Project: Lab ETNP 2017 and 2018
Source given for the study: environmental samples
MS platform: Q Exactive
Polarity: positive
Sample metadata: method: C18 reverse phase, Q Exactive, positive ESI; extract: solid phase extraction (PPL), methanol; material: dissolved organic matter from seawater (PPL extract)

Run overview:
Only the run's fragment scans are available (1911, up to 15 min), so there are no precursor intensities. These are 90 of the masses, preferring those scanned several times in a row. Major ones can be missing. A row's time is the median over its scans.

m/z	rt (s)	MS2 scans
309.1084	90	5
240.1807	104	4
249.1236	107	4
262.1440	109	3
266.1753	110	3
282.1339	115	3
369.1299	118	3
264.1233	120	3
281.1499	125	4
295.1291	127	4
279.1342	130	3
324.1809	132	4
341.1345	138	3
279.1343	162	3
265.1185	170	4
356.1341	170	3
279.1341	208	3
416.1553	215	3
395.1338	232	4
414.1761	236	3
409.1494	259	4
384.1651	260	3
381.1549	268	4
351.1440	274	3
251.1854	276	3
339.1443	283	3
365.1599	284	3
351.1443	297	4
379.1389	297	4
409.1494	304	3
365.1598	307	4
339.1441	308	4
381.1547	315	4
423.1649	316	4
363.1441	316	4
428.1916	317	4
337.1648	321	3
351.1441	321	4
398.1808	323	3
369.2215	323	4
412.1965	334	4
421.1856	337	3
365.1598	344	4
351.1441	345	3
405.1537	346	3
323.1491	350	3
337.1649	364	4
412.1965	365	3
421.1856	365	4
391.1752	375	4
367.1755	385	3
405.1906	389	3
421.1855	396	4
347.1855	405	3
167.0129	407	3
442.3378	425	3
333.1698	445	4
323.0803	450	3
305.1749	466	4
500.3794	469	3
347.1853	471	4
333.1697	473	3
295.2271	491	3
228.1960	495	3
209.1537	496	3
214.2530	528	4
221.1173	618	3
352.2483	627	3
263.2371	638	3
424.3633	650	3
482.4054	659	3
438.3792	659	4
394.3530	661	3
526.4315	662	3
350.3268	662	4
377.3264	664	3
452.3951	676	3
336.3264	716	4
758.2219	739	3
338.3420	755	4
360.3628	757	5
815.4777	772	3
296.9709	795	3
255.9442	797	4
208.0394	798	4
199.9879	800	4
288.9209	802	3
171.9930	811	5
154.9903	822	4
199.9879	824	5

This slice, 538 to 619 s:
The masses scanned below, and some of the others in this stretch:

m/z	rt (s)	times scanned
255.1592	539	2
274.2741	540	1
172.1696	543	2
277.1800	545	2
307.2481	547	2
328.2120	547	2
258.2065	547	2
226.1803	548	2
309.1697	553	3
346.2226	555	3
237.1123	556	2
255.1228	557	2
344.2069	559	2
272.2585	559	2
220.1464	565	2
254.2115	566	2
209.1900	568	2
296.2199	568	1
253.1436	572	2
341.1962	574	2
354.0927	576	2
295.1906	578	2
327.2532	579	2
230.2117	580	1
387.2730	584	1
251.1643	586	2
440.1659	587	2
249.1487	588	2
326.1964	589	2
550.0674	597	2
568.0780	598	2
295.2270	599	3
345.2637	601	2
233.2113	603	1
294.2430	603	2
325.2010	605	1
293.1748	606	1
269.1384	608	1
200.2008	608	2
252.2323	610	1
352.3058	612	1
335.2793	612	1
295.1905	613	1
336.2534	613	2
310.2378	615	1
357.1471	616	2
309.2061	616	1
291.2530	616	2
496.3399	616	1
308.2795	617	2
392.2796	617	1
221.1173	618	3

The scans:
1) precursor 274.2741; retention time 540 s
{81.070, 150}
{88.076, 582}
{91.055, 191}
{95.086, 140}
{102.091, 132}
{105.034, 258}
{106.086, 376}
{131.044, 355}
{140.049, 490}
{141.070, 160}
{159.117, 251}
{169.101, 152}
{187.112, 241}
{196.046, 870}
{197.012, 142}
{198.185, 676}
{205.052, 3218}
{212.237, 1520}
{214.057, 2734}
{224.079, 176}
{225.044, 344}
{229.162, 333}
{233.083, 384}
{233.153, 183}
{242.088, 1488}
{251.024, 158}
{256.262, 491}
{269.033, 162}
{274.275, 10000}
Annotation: Best ion formula, uncertain: C16H36NO2+.

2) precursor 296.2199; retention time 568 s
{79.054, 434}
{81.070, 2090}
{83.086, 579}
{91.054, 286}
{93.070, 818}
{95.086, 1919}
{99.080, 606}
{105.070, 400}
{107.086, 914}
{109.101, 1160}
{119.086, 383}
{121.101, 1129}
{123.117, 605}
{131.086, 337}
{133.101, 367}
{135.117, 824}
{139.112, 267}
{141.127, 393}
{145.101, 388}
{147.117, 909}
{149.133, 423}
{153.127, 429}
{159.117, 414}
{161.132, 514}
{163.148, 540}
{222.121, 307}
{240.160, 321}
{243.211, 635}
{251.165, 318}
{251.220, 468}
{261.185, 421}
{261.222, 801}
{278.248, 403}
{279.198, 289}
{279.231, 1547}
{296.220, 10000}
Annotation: Ion formula C15H31NNaO3+; adduct and structure open. Another ion of the same compound would help confirm this.
Annotated peaks:
296.220: precursor
163.148: C12H19+
161.132: C12H17+
159.117: C12H15+
153.127: C10H17O+
149.133: C11H17+
147.117: C11H15+
145.101: C11H13+
141.127: C9H17O+
139.112: C9H15O+
135.117: C10H15+
133.101: C10H13+
131.086: C10H11+
123.117: C9H15+
121.101: C9H13+
119.086: C9H11+
109.101: C8H13+
107.086: C8H11+
105.070: C8H9+
99.080: C6H11O+
95.086: C7H11+
93.070: C7H9+
91.054: C7H7+
83.086: C6H11+
81.070: C6H9+
79.054: C6H7+

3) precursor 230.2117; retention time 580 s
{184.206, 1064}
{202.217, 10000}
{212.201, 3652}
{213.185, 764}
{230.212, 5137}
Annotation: Ion C13H28NO2+, likely [M+H]+ of C13H27NO2; structure open.
Annotated peaks:
230.212: precursor
213.185: C13H25O2+
212.201: C13H26NO+
202.217: C12H28NO+
184.206: C12H26N+

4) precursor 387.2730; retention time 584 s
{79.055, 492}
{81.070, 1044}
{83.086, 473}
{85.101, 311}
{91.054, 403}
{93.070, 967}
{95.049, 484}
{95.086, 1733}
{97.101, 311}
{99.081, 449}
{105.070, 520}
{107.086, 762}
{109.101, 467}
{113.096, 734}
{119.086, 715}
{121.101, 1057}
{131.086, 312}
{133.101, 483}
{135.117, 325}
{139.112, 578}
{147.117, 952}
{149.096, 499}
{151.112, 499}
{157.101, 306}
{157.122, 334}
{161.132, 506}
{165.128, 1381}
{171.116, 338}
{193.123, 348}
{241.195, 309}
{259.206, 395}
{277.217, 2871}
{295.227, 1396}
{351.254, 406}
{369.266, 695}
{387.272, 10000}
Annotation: By mass alone: 165.128 C11H17O+, 161.132 C12H17+, 157.122 C9H17O2+, 157.101 C12H13+, 151.112 C10H15O+, 149.096 C10H13O+, 147.117 C11H15+, 139.112 C9H15O+, 135.117 C10H15+, 133.101 C10H13+, 131.086 C10H11+, 121.101 C9H13+, 119.086 C9H11+, 113.096 C7H13O+, 109.101 C8H13+, 107.086 C8H11+, 105.070 C8H9+, 99.081 C6H11O+, 97.101 C7H13+, 95.086 C7H11+, 95.049 C6H7O+, 93.070 C7H9+, 91.054 C7H7+, 85.101 C6H13+, 83.086 C6H11+, 81.070 C6H9+, 79.055 C6H7+. Tentative formulas, best first: C19H40NaO6+ 0.16. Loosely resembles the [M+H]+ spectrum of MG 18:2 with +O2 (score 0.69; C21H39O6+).

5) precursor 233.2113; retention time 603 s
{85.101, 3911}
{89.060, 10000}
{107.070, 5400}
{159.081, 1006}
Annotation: Ion C13H29O3+, likely [M+H]+ of C13H28O3; structure open.
Annotated peaks:
107.070: C4H11O3+
85.101: C6H13+
Chance of each structure for C13H28O3 [M+H]+:
2-(2-nonoxyethoxy)ethanol, CCCCCCCCCOCCOCCO 27%
2-[2-(7-methyloctoxy)ethoxy]ethanol, CC(C)CCCCCCOCCOCCO 10%
not listed 63%

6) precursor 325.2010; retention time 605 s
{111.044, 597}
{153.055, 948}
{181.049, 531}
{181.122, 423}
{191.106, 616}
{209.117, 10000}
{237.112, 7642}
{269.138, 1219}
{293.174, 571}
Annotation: Best ion formula, uncertain: C18H29O5+.
Annotated peaks:
293.174: C17H25O4+
269.138: C14H21O5+
237.112: C13H17O4+
209.117: C12H17O3+
191.106: C12H15O2+
181.122: C11H17O2+
181.049: C9H9O4+
153.055: C8H9O3+
111.044: C6H7O2+

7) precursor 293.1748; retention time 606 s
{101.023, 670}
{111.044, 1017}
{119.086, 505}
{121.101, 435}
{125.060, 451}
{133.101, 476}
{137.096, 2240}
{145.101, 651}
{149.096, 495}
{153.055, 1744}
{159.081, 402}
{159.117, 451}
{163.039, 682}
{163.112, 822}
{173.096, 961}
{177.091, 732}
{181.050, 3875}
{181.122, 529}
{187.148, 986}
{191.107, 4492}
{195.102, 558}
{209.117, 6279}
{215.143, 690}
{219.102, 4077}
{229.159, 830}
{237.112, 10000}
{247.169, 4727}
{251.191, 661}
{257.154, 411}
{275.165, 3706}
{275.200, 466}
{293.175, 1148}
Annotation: Ion formula C17H25O4+; adduct and structure open.
Annotated peaks:
293.175: precursor
275.165: C17H23O3+
257.154: C17H21O2+
247.169: C16H23O2+
237.112: C13H17O4+
229.159: C16H21O+
219.102: C13H15O3+
215.143: C15H19O+
209.117: C12H17O3+
195.102: C11H15O3+
191.107: C12H15O2+
187.148: C14H19+
181.122: C11H17O2+
181.050: C9H9O4+
177.091: C11H13O2+
173.096: C12H13O+
163.112: C11H15O+
163.039: C9H7O3+
159.117: C12H15+
159.081: C11H11O+
153.055: C8H9O3+
149.096: C10H13O+
145.101: C11H13+
137.096: C9H13O+
133.101: C10H13+
125.060: C7H9O2+
121.101: C9H13+
119.086: C9H11+
111.044: C6H7O2+
101.023: C4H5O3+

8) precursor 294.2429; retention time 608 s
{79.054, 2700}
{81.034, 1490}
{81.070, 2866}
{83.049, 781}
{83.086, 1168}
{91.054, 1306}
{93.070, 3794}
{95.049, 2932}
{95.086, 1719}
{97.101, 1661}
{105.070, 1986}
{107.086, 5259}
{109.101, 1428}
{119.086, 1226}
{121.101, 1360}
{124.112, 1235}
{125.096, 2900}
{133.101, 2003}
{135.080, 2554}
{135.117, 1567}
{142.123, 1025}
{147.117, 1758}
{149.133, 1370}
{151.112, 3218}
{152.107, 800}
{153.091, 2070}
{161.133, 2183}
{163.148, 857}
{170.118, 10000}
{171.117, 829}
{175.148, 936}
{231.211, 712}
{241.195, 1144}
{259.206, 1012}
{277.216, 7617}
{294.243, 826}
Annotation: Ion formula C18H32NO2+; adduct and structure open.
Annotated peaks:
294.243: precursor
277.216: C18H29O2+
259.206: C18H27O+
241.195: C18H25+
231.211: C17H27+
175.148: C13H19+
170.118: C9H16NO2+
163.148: C12H19+
161.133: C12H17+
153.091: C9H13O2+
152.107: C9H14NO+
151.112: C10H15O+
149.133: C11H17+
147.117: C11H15+
142.123: C8H16NO+
135.117: C10H15+
135.080: C9H11O+
133.101: C10H13+
125.096: C8H13O+
124.112: C8H14N+
121.101: C9H13+
119.086: C9H11+
109.101: C8H13+
107.086: C8H11+
105.070: C8H9+
97.101: C7H13+
95.086: C7H11+
95.049: C6H7O+
93.070: C7H9+
91.054: C7H7+
83.086: C6H11+
83.049: C5H7O+
81.070: C6H9+
81.034: C5H5O+
79.054: C6H7+

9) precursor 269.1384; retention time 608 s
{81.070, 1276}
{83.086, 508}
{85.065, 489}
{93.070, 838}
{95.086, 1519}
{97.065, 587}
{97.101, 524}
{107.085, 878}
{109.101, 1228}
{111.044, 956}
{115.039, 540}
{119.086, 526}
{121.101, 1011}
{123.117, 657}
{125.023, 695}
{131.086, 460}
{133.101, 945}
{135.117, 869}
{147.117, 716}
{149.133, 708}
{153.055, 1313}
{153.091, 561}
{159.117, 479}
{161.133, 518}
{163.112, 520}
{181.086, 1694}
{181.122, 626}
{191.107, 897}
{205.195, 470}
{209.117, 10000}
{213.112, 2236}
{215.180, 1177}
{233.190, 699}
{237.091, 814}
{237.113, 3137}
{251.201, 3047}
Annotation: Ion C14H21O5+, likely [M+H]+ of C14H20O5; structure open.
Annotated peaks:
237.113: C13H17O4+
213.112: C11H17O4+
209.117: C12H17O3+
191.107: C12H15O2+
181.122: C11H17O2+
181.086: C10H13O3+
163.112: C11H15O+
161.133: C12H17+
159.117: C12H15+
153.091: C9H13O2+
153.055: C8H9O3+
149.133: C11H17+
147.117: C11H15+
135.117: C10H15+
133.101: C10H13+
131.086: C10H11+
125.023: C6H5O3+
123.117: C9H15+
121.101: C9H13+
119.086: C9H11+
115.039: C5H7O3+
111.044: C6H7O2+
109.101: C8H13+
107.085: C8H11+
97.101: C7H13+
97.065: C6H9O+
95.086: C7H11+
93.070: C7H9+
85.065: C5H9O+
83.086: C6H11+
81.070: C6H9+

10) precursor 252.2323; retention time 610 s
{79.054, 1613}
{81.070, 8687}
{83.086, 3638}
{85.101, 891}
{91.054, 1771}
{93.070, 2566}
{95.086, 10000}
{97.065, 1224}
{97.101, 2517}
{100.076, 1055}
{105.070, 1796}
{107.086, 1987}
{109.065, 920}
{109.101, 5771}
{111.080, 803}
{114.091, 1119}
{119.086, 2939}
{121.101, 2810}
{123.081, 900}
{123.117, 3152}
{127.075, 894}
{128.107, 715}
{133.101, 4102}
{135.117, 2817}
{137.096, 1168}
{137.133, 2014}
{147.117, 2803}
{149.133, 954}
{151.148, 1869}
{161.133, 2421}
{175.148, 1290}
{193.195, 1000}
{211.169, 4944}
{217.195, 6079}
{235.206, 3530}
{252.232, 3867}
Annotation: Ion formula C16H30NO+; adduct and structure open.
Annotated peaks:
252.232: precursor
235.206: C16H27O+
217.195: C16H25+
193.195: C14H25+
175.148: C13H19+
151.148: C11H19+
149.133: C11H17+
137.133: C10H17+
137.096: C9H13O+
135.117: C10H15+
133.101: C10H13+
128.107: C7H14NO+
123.117: C9H15+
123.081: C8H11O+
121.101: C9H13+
119.086: C9H11+
114.091: C6H12NO+
111.080: C7H11O+
109.101: C8H13+
109.065: C7H9O+
107.086: C8H11+
105.070: C8H9+
100.076: C5H10NO+
97.101: C7H13+
97.065: C6H9O+
95.086: C7H11+
93.070: C7H9+
91.054: C7H7+
85.101: C6H13+
83.086: C6H11+
81.070: C6H9+
79.054: C6H7+

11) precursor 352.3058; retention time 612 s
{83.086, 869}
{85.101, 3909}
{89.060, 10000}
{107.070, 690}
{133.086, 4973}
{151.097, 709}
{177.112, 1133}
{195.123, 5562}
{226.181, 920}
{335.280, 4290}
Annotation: Ion C18H42NO5+, likely [M+NH4]+ of C18H38O5; structure open. Likely class: Organooxygen compounds.
Annotated peaks:
335.280: C18H39O5+
195.123: C8H19O5+
151.097: C6H15O4+
107.070: C4H11O3+
85.101: C6H13+
83.086: C6H11+
Chance of each structure for C18H38O5 [M+NH4]+:
2-[2-[2-(2-decoxyethoxy)ethoxy]ethoxy]ethanol, CCCCCCCCCCOCCOCCOCCOCCO 37%
2-[2-[2-[2-(8-methylnonoxy)ethoxy]ethoxy]ethoxy]ethanol, CC(C)CCCCCCCOCCOCCOCCOCCO 5%
not listed 58%

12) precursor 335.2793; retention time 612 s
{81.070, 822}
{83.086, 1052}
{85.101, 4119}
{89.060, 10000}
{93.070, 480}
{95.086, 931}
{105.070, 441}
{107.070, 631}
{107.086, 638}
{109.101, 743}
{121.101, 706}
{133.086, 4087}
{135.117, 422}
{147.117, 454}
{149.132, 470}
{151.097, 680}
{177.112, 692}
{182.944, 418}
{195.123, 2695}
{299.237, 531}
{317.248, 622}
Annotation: Elutes with scan 11, and together they fit one molecule, C18H38O5, as [M+NH4]+ there and [M+H]+ here. That would make the ion C18H39O5+.
Annotated peaks:
195.123: C8H19O5+
151.097: C6H15O4+
149.132: C11H17+
147.117: C11H15+
135.117: C10H15+
121.101: C9H13+
109.101: C8H13+
107.086: C8H11+
107.070: C4H11O3+
105.070: C8H9+
95.086: C7H11+
93.070: C7H9+
85.101: C6H13+
83.086: C6H11+
81.070: C6H9+

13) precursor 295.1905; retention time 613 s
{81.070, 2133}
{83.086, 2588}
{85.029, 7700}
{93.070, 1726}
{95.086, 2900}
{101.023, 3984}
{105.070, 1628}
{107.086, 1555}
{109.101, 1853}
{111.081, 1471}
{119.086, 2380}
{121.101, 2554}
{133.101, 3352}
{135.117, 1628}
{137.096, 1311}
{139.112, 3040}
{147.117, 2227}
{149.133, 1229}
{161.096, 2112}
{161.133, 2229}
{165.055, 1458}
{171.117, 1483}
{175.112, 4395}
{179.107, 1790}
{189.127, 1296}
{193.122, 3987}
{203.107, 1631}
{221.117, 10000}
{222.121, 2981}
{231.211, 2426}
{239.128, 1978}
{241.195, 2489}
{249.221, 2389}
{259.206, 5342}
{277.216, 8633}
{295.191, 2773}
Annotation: Ion formula C17H27O4+; adduct and structure open.
Annotated peaks:
295.191: precursor
239.128: C13H19O4+
221.117: C13H17O3+
193.122: C12H17O2+
189.127: C13H17O+
179.107: C11H15O2+
175.112: C12H15O+
165.055: C9H9O3+
161.133: C12H17+
161.096: C11H13O+
149.133: C11H17+
147.117: C11H15+
139.112: C9H15O+
137.096: C9H13O+
135.117: C10H15+
133.101: C10H13+
121.101: C9H13+
119.086: C9H11+
111.081: C7H11O+
109.101: C8H13+
107.086: C8H11+
105.070: C8H9+
101.023: C4H5O3+
95.086: C7H11+
93.070: C7H9+
85.029: C4H5O2+
83.086: C6H11+
81.070: C6H9+

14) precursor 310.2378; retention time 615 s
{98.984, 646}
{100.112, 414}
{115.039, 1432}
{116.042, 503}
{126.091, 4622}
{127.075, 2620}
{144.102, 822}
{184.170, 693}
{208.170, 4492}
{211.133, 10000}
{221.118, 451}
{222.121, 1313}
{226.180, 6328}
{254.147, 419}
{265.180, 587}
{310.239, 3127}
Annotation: Ion C18H32NO3+, likely [M+H]+ of C18H31NO3; structure open.
Annotated peaks:
310.239: precursor
265.180: C16H25O3+
226.180: C13H24NO2+
211.133: C12H19O3+
208.170: C13H22NO+
184.170: C11H22NO+
144.102: C7H14NO2+
127.075: C7H11O2+
126.091: C7H12NO+
115.039: C5H7O3+
100.112: C6H14N+

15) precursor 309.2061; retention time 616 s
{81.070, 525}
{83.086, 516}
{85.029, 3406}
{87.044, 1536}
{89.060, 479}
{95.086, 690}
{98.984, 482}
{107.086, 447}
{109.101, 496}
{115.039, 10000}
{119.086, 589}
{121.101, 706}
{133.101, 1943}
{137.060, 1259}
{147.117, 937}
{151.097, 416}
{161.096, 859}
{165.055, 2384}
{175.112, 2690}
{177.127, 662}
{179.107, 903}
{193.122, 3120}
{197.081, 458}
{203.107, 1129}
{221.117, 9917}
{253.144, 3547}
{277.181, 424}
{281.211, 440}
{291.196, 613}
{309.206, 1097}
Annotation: Ion C18H29O4+, likely [M+H]+ of C18H28O4; structure open.
Annotated peaks:
309.206: precursor
291.196: C18H27O3+
281.211: C17H29O3+
277.181: C17H25O3+
253.144: C14H21O4+
221.117: C13H17O3+
197.081: C10H13O4+
193.122: C12H17O2+
179.107: C11H15O2+
177.127: C12H17O+
175.112: C12H15O+
165.055: C9H9O3+
161.096: C11H13O+
151.097: C6H15O4+
147.117: C11H15+
137.060: C8H9O2+
133.101: C10H13+
121.101: C9H13+
119.086: C9H11+
115.039: C5H7O3+
109.101: C8H13+
107.086: C8H11+
95.086: C7H11+
87.044: C4H7O2+
85.029: C4H5O2+
83.086: C6H11+
81.070: C6H9+

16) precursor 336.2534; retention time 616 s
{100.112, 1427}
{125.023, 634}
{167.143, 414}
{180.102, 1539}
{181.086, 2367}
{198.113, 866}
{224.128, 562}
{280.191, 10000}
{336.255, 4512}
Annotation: Ion formula C20H34NO3+; adduct and structure open.
Annotated peaks:
336.255: precursor
280.191: C16H26NO3+
224.128: C12H18NO3+
198.113: C10H16NO3+
181.086: C10H13O3+
180.102: C10H14NO2+
167.143: C11H19O+
125.023: C6H5O3+
100.112: C6H14N+

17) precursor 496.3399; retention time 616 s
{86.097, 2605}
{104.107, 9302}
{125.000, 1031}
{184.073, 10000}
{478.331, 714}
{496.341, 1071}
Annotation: Fragments are those of a lysophosphatidylcholine. Mass fits LPC 16:0, C24H50NO7P, as [M+H]+. Branching and the place of the chain on the backbone are not determined.
Annotated peaks:
496.341: precursor
478.331: C24H49NO6P+
184.073: C5H15NO4P+
125.000: C2H6O4P+
104.107: C5H14NO+
86.097: C5H12N+

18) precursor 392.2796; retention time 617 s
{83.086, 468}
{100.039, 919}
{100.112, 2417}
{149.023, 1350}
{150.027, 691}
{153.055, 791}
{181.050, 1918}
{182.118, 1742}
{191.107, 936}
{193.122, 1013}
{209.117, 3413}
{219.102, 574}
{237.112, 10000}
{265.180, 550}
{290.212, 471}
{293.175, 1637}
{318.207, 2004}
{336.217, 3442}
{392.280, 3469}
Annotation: Ion formula C23H38NO4+; adduct and structure open.
Annotated peaks:
392.280: precursor
336.217: C19H30NO4+
318.207: C19H28NO3+
293.175: C17H25O4+
290.212: C18H28NO2+
265.180: C16H25O3+
237.112: C13H17O4+
219.102: C13H15O3+
209.117: C12H17O3+
193.122: C12H17O2+
191.107: C12H15O2+
182.118: C10H16NO2+
181.050: C9H9O4+
153.055: C8H9O3+
149.023: C8H5O3+
100.112: C6H14N+
100.039: C4H6NO2+
83.086: C6H11+

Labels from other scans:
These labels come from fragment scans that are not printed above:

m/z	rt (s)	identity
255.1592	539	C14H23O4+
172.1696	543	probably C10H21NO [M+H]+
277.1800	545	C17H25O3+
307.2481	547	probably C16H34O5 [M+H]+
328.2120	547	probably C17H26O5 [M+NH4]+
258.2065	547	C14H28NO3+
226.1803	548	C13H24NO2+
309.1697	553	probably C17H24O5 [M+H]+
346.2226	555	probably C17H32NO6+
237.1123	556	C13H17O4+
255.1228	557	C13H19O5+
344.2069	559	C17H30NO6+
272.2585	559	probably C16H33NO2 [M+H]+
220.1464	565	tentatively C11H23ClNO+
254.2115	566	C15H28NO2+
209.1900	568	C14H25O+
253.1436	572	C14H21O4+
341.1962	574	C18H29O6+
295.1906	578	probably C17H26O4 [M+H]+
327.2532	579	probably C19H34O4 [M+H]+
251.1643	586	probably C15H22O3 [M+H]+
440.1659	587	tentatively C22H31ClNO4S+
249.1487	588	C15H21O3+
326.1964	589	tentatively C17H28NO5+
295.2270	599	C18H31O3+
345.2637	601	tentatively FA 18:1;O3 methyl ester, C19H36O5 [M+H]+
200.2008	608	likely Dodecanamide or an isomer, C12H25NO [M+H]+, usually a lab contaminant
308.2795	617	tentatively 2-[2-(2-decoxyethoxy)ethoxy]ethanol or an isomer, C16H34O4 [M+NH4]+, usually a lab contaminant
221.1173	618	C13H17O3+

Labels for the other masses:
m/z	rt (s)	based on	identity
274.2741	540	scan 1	tentatively C16H36NO2+
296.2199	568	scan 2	probably C15H31NNaO3+
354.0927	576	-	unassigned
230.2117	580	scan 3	probably C13H27NO2 [M+H]+
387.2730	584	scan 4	unassigned
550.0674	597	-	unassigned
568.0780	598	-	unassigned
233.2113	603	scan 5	probably C13H28O3 [M+H]+
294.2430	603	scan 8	C18H32NO2+
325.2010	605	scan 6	tentatively C18H29O5+
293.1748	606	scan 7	C17H25O4+
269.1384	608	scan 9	probably C14H20O5 [M+H]+
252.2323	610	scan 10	C16H30NO+
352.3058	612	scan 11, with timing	probably [M+NH4]+ of the molecule that gives 335.2793 (C18H38O5)
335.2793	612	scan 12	probably C18H38O5 [M+H]+
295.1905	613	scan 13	C17H27O4+
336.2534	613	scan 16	C20H34NO3+
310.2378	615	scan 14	probably C18H31NO3 [M+H]+
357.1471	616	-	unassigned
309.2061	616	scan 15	probably C18H28O4 [M+H]+
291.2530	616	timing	probably [M+H]+ of the molecule that gives 308.2795 (tentatively 2-[2-(2-decoxyethoxy)ethoxy]ethanol or an isomer), usually a lab contaminant
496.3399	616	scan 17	LPC 16:0, C24H50NO7P [M+H]+
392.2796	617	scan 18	C23H38NO4+

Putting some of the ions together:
- At 612 s, 2 masses probably come from one molecule, C18H38O5: 335.2793 [M+H]+ and 352.3058 [M+NH4]+.
- At 617 s, 2 masses probably come from one molecule, tentatively 2-[2-(2-decoxyethoxy)ethoxy]ethanol or an isomer (C16H34O4), usually a lab contaminant: 308.2795 [M+NH4]+ and 291.2530 [M+H]+.